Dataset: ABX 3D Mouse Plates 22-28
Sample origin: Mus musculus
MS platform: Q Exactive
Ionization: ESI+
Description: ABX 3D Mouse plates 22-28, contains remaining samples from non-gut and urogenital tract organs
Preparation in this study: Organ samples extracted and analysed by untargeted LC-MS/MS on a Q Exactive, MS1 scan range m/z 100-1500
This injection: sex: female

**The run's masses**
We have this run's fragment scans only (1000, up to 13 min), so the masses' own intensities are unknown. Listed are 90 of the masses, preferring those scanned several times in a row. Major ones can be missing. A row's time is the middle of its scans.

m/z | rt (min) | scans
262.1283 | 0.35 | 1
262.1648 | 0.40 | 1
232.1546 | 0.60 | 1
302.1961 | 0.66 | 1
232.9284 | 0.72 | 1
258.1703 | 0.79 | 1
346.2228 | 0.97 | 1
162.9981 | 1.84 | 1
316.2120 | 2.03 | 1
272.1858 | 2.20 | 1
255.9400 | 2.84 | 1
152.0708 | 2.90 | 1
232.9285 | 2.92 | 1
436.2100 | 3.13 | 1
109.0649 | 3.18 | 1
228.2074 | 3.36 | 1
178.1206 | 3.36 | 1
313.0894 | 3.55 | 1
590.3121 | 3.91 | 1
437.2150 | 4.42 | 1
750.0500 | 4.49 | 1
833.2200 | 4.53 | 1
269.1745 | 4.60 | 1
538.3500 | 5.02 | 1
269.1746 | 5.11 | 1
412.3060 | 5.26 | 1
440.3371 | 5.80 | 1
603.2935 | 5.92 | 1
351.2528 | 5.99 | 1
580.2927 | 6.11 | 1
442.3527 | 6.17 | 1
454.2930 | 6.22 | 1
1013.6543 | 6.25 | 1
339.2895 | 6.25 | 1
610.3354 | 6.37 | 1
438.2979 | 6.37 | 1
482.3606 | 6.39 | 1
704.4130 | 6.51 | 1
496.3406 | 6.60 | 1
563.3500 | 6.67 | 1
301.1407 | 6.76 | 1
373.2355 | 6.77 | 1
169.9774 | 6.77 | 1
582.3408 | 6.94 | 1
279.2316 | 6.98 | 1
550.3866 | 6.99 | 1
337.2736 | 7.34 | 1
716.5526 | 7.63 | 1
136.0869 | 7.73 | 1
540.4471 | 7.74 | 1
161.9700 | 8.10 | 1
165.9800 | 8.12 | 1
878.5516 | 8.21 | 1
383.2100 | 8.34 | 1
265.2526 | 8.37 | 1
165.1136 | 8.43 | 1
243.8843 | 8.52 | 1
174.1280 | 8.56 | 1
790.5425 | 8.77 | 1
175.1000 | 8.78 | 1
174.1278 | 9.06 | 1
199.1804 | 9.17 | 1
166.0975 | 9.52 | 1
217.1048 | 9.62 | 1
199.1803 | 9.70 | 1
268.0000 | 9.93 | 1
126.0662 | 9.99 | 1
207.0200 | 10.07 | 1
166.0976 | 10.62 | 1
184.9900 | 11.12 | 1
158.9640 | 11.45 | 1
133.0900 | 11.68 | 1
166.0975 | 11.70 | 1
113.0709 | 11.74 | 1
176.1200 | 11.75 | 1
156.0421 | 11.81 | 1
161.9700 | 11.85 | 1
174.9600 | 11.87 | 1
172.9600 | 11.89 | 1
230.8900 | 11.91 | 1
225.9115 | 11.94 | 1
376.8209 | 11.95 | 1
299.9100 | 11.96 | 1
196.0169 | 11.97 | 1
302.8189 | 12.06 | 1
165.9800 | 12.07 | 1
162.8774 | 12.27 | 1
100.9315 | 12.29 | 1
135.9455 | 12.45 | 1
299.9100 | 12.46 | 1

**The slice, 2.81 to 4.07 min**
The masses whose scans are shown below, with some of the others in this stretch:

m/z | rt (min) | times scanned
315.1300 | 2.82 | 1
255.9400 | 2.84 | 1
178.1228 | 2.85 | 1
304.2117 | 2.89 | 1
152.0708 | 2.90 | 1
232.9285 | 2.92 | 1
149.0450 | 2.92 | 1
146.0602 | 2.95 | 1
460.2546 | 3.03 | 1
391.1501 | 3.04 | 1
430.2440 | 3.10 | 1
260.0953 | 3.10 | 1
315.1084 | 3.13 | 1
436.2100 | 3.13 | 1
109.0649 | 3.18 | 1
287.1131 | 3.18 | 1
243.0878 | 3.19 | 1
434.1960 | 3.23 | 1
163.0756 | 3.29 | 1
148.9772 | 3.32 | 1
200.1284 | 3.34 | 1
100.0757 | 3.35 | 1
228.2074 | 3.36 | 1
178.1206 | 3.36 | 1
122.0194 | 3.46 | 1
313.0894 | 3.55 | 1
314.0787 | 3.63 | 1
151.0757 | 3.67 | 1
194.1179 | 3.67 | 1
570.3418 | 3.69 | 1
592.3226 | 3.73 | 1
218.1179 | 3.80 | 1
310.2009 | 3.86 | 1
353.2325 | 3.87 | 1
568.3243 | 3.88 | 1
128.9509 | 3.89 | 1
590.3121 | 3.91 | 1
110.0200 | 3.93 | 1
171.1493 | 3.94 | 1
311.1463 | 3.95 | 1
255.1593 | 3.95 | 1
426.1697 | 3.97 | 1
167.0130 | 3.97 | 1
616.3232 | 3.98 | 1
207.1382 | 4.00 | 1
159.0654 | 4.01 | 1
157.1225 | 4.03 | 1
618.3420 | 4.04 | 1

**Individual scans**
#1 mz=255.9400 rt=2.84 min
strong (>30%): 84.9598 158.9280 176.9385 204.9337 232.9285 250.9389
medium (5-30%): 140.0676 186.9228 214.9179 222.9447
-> Reads as inorganic or metal-containing ion. Estimated probability 0.80.

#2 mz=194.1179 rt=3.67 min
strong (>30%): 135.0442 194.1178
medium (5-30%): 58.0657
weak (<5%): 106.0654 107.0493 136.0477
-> Tentatively (4-carboxyphenyl)methyl-trimethylazanium, C[N+](C)(C)Cc1ccc(C(=O)O)cc1 (C11H16NO2, [M]+). Estimated probability 0.58.
Peak assignments:
  58.0657 C3H8N+
  107.0493 C7H7O+ loss of C4H9NO
  135.0442 C8H7O2+ loss of C3H9N
  194.1178 C11H16NO2+ precursor
Structure candidates for C11H16NO2 [M]+, most likely first:
  0.58 (4-carboxyphenyl)methyl-trimethylazanium, C[N+](C)(C)Cc1ccc(C(=O)O)cc1
  0.06 (3-carboxyphenyl)methyl-trimethylazanium, C[N+](C)(C)Cc1cccc(C(=O)O)c1
  0.36 something else

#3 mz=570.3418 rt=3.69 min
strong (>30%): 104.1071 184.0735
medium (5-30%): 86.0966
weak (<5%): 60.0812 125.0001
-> A weak lead: LPC 18:1;O3, C26H52NO10P, [M+H]+. Estimated probability 0.95.
Peak assignments:
  86.0966 C5H12N+
  104.1071 C5H14NO+
  184.0735 C5H15NO4P+

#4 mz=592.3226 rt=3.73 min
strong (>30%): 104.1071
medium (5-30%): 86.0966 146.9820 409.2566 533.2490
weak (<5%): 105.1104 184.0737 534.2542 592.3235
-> Comes out with scan 3, and the two masses fit one molecule, C26H52NO10P, as [M+H]+ there and [M+Na]+ here. A weak lead: LPC 18:1;O3, C26H52NO10P, [M+Na]+. Estimated probability 0.55.
Peak assignments:
  86.0966 C5H12N+
  104.1071 C5H14NO+
  146.9820 C2H5NaO4P+
  409.2566 C21H38NaO6+
  533.2490 C23H43NaO10P+ loss of C3H9N
  592.3235 C26H52NNaO10P+ precursor

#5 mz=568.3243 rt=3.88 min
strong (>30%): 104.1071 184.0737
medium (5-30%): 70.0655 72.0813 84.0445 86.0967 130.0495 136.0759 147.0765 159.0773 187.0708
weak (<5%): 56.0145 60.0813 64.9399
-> A weak lead: PC 18:1;O2, C26H50NO10P, [M+H]+. Estimated probability 0.80.
Peak assignments:
  70.0655 C4H8N+
  72.0813 C4H10N+
  84.0445 C4H6NO+
  86.0967 C5H12N+
  104.1071 C5H14NO+
  130.0495 C5H8NO3+
  136.0759 C8H10NO+
  184.0737 C5H15NO4P+

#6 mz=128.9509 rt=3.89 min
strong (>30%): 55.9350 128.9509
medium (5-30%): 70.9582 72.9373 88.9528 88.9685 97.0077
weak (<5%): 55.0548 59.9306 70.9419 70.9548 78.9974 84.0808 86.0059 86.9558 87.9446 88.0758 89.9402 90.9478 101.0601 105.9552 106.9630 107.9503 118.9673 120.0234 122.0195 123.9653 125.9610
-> Reads as inorganic or metal-containing ion. Estimated probability 0.80.

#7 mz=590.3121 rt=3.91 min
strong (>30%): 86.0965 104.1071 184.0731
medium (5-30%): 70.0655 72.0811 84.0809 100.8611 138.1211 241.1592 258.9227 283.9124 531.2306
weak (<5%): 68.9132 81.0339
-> Best ion formula, uncertain: C28H49NO10P+. Estimated probability 0.51.
Peak assignments:
  70.0655 C4H8N+
  72.0811 C4H10N+
  81.0339 C5H5O+
  84.0809 C5H10N+
  86.0965 C5H12N+
  104.1071 C5H14NO+
  184.0731 C5H15NO4P+
  241.1592 C17H21O+
Structure candidates, most likely first:
  0.07 2-(prostaglandin G2)-glycero-3-phosphocholine, CCCCCC(C=CC1C2CC(OO2)C1CC=CCCCC(=O)OC(CO)COP(=O)([O-])OCC[N+](C)(C)C)OO as [M+H-H2O]+
  0.04 CCC=CCC(O)C=CC1C2CC(OO2)C1CC=CCCCC(=O)OC(CO)COP(=O)([O-])OCC[N+](C)(C)C as [M+H]+ (in silico)
  0.89 something else

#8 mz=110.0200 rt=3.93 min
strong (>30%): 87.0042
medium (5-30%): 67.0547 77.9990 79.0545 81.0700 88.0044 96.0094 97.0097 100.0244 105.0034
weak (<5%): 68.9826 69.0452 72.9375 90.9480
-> Reads as inorganic or metal-containing ion. Estimated probability 0.91.

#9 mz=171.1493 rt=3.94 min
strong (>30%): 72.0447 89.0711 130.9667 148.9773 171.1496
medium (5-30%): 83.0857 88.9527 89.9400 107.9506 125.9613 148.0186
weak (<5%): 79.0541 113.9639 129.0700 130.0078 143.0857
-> Best ion formula, uncertain: C9H19N2O+.

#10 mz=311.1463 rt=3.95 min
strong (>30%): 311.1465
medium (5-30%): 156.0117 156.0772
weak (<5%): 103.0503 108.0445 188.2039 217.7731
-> Possibly a dimer of the ion at 156.0772. Fragments with one fitting formula: 156.0772 C6H10N3O2+, 108.0445 C6H6NO+, 103.0503 C3H7N2O2+. No formula scored well. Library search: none.

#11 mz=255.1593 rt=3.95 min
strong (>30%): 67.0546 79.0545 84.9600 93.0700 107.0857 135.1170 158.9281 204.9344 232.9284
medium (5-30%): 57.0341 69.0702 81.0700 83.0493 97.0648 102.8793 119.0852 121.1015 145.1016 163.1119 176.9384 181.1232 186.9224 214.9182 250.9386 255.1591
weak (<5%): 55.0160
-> Ion formula C14H23O4+; adduct and structure open. This scan alone may not settle the call. Much of the strong signal is not assigned to this ion.

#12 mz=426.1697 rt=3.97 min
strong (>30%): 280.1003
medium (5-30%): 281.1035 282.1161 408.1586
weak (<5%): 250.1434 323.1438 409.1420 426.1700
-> Best ion formula, uncertain: C19H28N3O6S+. Estimated probability 0.58.
Peak assignments:
  250.1434 C14H20NO3+
  280.1003 C14H18NO3S+
  282.1161 C14H20NO3S+
  408.1586 C19H26N3O5S+ loss of H2O
  426.1700 C19H28N3O6S+ precursor
Structure candidates for C19H27N3O6S [M+H]+, most likely first:
  0.18 NC(CCC(=O)NC(CSCCCc1ccccc1)C(=O)NCC(=O)O)C(=O)O
  0.82 something else

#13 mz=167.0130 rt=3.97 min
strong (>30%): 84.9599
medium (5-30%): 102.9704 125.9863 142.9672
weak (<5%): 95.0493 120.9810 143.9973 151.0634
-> Likely calcium adduct ion: CaC5H7N2O2+. Estimated probability 0.86.

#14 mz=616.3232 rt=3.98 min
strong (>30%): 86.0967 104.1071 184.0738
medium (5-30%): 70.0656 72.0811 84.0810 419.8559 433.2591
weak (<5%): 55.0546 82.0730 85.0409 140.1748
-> Fragments with one fitting formula: 104.1071 C5H14NO+, 86.0967 C5H12N+, 84.0810 C5H10N+, 72.0811 C4H10N+, 70.0656 C4H8N+. Candidate ion formulas, none certain: C32H46N3O9+, score 0.15. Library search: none.

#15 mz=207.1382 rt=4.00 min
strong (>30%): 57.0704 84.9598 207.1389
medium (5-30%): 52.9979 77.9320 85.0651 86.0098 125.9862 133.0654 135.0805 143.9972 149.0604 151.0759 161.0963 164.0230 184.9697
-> Best ion formula, uncertain: C13H19O2+. Estimated probability 0.65.
Peak assignments:
  57.0704 C4H9+
  85.0651 C5H9O+
  133.0654 C9H9O+ loss of C4H10O
  135.0805 C9H11O+ loss of C4H8O
  149.0604 C9H9O2+ loss of C4H10
  151.0759 C9H11O2+ loss of C4H8
  161.0963 C11H13O+ loss of C2H6O
  207.1389 C13H19O2+ precursor
Structure candidates for C13H18O2 [M+H]+, most likely first:
  0.15 4-tert-butyl-2,6-dimethylbenzoic acid, Cc1cc(C(C)(C)C)cc(C)c1C(=O)O
  0.85 something else

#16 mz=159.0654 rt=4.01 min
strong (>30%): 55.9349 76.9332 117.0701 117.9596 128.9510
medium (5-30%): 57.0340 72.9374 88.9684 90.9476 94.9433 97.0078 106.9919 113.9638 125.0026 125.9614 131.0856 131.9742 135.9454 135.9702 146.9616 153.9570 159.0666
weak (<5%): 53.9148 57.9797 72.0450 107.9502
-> C7H11O4+; most likely C7H10O4 as [M+H]+. No structure assigned. Much of the strong signal is not assigned to this ion.

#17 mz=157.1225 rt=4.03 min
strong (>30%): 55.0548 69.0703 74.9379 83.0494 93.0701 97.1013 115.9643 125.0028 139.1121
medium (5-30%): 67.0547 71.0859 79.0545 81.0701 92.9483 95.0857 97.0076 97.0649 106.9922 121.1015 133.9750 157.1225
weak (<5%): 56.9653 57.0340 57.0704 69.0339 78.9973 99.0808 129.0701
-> C9H17O2+; most likely C9H16O2 as [M+H]+. No structure assigned. Estimated probability 0.72.
Peak assignments:
  55.0548 C4H7+
  57.0340 C3H5O+
  57.0704 C4H9+
  67.0547 C5H7+ loss of C4H10O2
  69.0703 C5H9+ loss of C4H8O2
  71.0859 C5H11+ loss of C4H6O2
  79.0545 C6H7+
  81.0701 C6H9+ loss of C3H8O2
  83.0494 C5H7O+ loss of C4H10O
  93.0701 C7H9+
  95.0857 C7H11+ loss of C2H6O2
  97.0649 C6H9O+ loss of C3H8O
  97.1013 C7H13+ loss of C2H4O2
  99.0808 C6H11O+ loss of C3H6O
  121.1015 C9H13+ loss of 2 H2O
  139.1121 C9H15O+ loss of H2O
  157.1225 C9H17O2+ precursor
Structure candidates for C9H16O2 [M+H]+, most likely first:
  0.10 Delta-nonalactone, CCCCC1CCCC(=O)O1
  0.90 something else

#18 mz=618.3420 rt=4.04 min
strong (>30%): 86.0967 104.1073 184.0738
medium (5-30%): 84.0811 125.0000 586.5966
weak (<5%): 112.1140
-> A weak lead: PC 22:4;O2, C30H52NO10P, [M+H]+. This scan alone may not settle the call. Estimated probability 0.53.
Peak assignments:
  84.0811 C5H10N+
  86.0967 C5H12N+
  104.1073 C5H14NO+
  125.0000 C2H6O4P+
  184.0738 C5H15NO4P+

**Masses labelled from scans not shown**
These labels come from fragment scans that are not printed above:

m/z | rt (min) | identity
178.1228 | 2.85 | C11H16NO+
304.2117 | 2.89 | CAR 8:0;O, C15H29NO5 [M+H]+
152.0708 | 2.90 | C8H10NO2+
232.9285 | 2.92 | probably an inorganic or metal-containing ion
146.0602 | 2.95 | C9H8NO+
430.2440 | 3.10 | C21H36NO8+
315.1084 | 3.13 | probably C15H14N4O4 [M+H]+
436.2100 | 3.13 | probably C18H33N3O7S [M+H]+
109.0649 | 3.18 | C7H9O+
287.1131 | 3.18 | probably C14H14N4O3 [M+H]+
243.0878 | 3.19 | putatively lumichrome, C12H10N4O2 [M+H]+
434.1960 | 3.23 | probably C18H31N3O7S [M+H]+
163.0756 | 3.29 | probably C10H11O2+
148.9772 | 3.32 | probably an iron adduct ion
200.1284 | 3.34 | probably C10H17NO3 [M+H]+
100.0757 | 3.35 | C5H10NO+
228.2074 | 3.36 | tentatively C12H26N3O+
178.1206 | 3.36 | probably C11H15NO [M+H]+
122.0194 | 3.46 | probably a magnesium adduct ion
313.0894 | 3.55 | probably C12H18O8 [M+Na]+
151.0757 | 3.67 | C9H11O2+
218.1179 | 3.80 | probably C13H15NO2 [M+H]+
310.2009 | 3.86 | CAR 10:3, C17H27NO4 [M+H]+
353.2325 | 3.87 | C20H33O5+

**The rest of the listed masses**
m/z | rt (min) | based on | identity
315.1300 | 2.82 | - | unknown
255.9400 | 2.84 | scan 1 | probably an inorganic or metal-containing ion
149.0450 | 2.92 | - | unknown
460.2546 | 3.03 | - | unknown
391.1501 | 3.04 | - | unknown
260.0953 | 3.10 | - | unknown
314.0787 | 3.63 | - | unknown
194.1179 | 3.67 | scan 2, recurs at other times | tentatively (4-carboxyphenyl)methyl-trimethylazanium, C11H16NO2 [M]+, usually a lab contaminant (perhaps background, or a peak's tail)
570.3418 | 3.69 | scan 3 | tentatively LPC 18:1;O3, C26H52NO10P [M+H]+
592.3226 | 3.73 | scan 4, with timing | probably [M+Na]+ of the molecule that gives 570.3418 (tentatively LPC 18:1;O3)
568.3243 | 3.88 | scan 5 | tentatively PC 18:1;O2, C26H50NO10P [M+H]+
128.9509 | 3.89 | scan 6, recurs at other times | probably an inorganic or metal-containing ion (perhaps background, or a peak's tail)
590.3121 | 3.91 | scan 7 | tentatively C28H49NO10P+
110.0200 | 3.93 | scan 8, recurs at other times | probably an inorganic or metal-containing ion (perhaps background, or a peak's tail)
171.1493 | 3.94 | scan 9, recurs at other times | tentatively C9H19N2O+ (perhaps background, or a peak's tail)
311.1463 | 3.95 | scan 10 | unknown
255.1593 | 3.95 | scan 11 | probably C14H23O4+ (the spectrum may be mixed)
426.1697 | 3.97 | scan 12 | tentatively C19H28N3O6S+
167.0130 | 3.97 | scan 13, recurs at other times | probably a calcium adduct ion (perhaps background, or a peak's tail)
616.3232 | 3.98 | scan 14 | unknown
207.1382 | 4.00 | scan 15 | tentatively C13H19O2+
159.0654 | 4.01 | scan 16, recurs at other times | probably C7H10O4 [M+H]+ (the spectrum may be mixed) (perhaps background, or a peak's tail)
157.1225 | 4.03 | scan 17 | probably C9H16O2 [M+H]+
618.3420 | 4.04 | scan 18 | tentatively PC 22:4;O2, C30H52NO10P [M+H]+

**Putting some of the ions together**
- At 3.69 min, 2 masses probably come from one molecule, tentatively LPC 18:1;O3 (C26H52NO10P): 570.3418 [M+H]+ and 592.3226 [M+Na]+.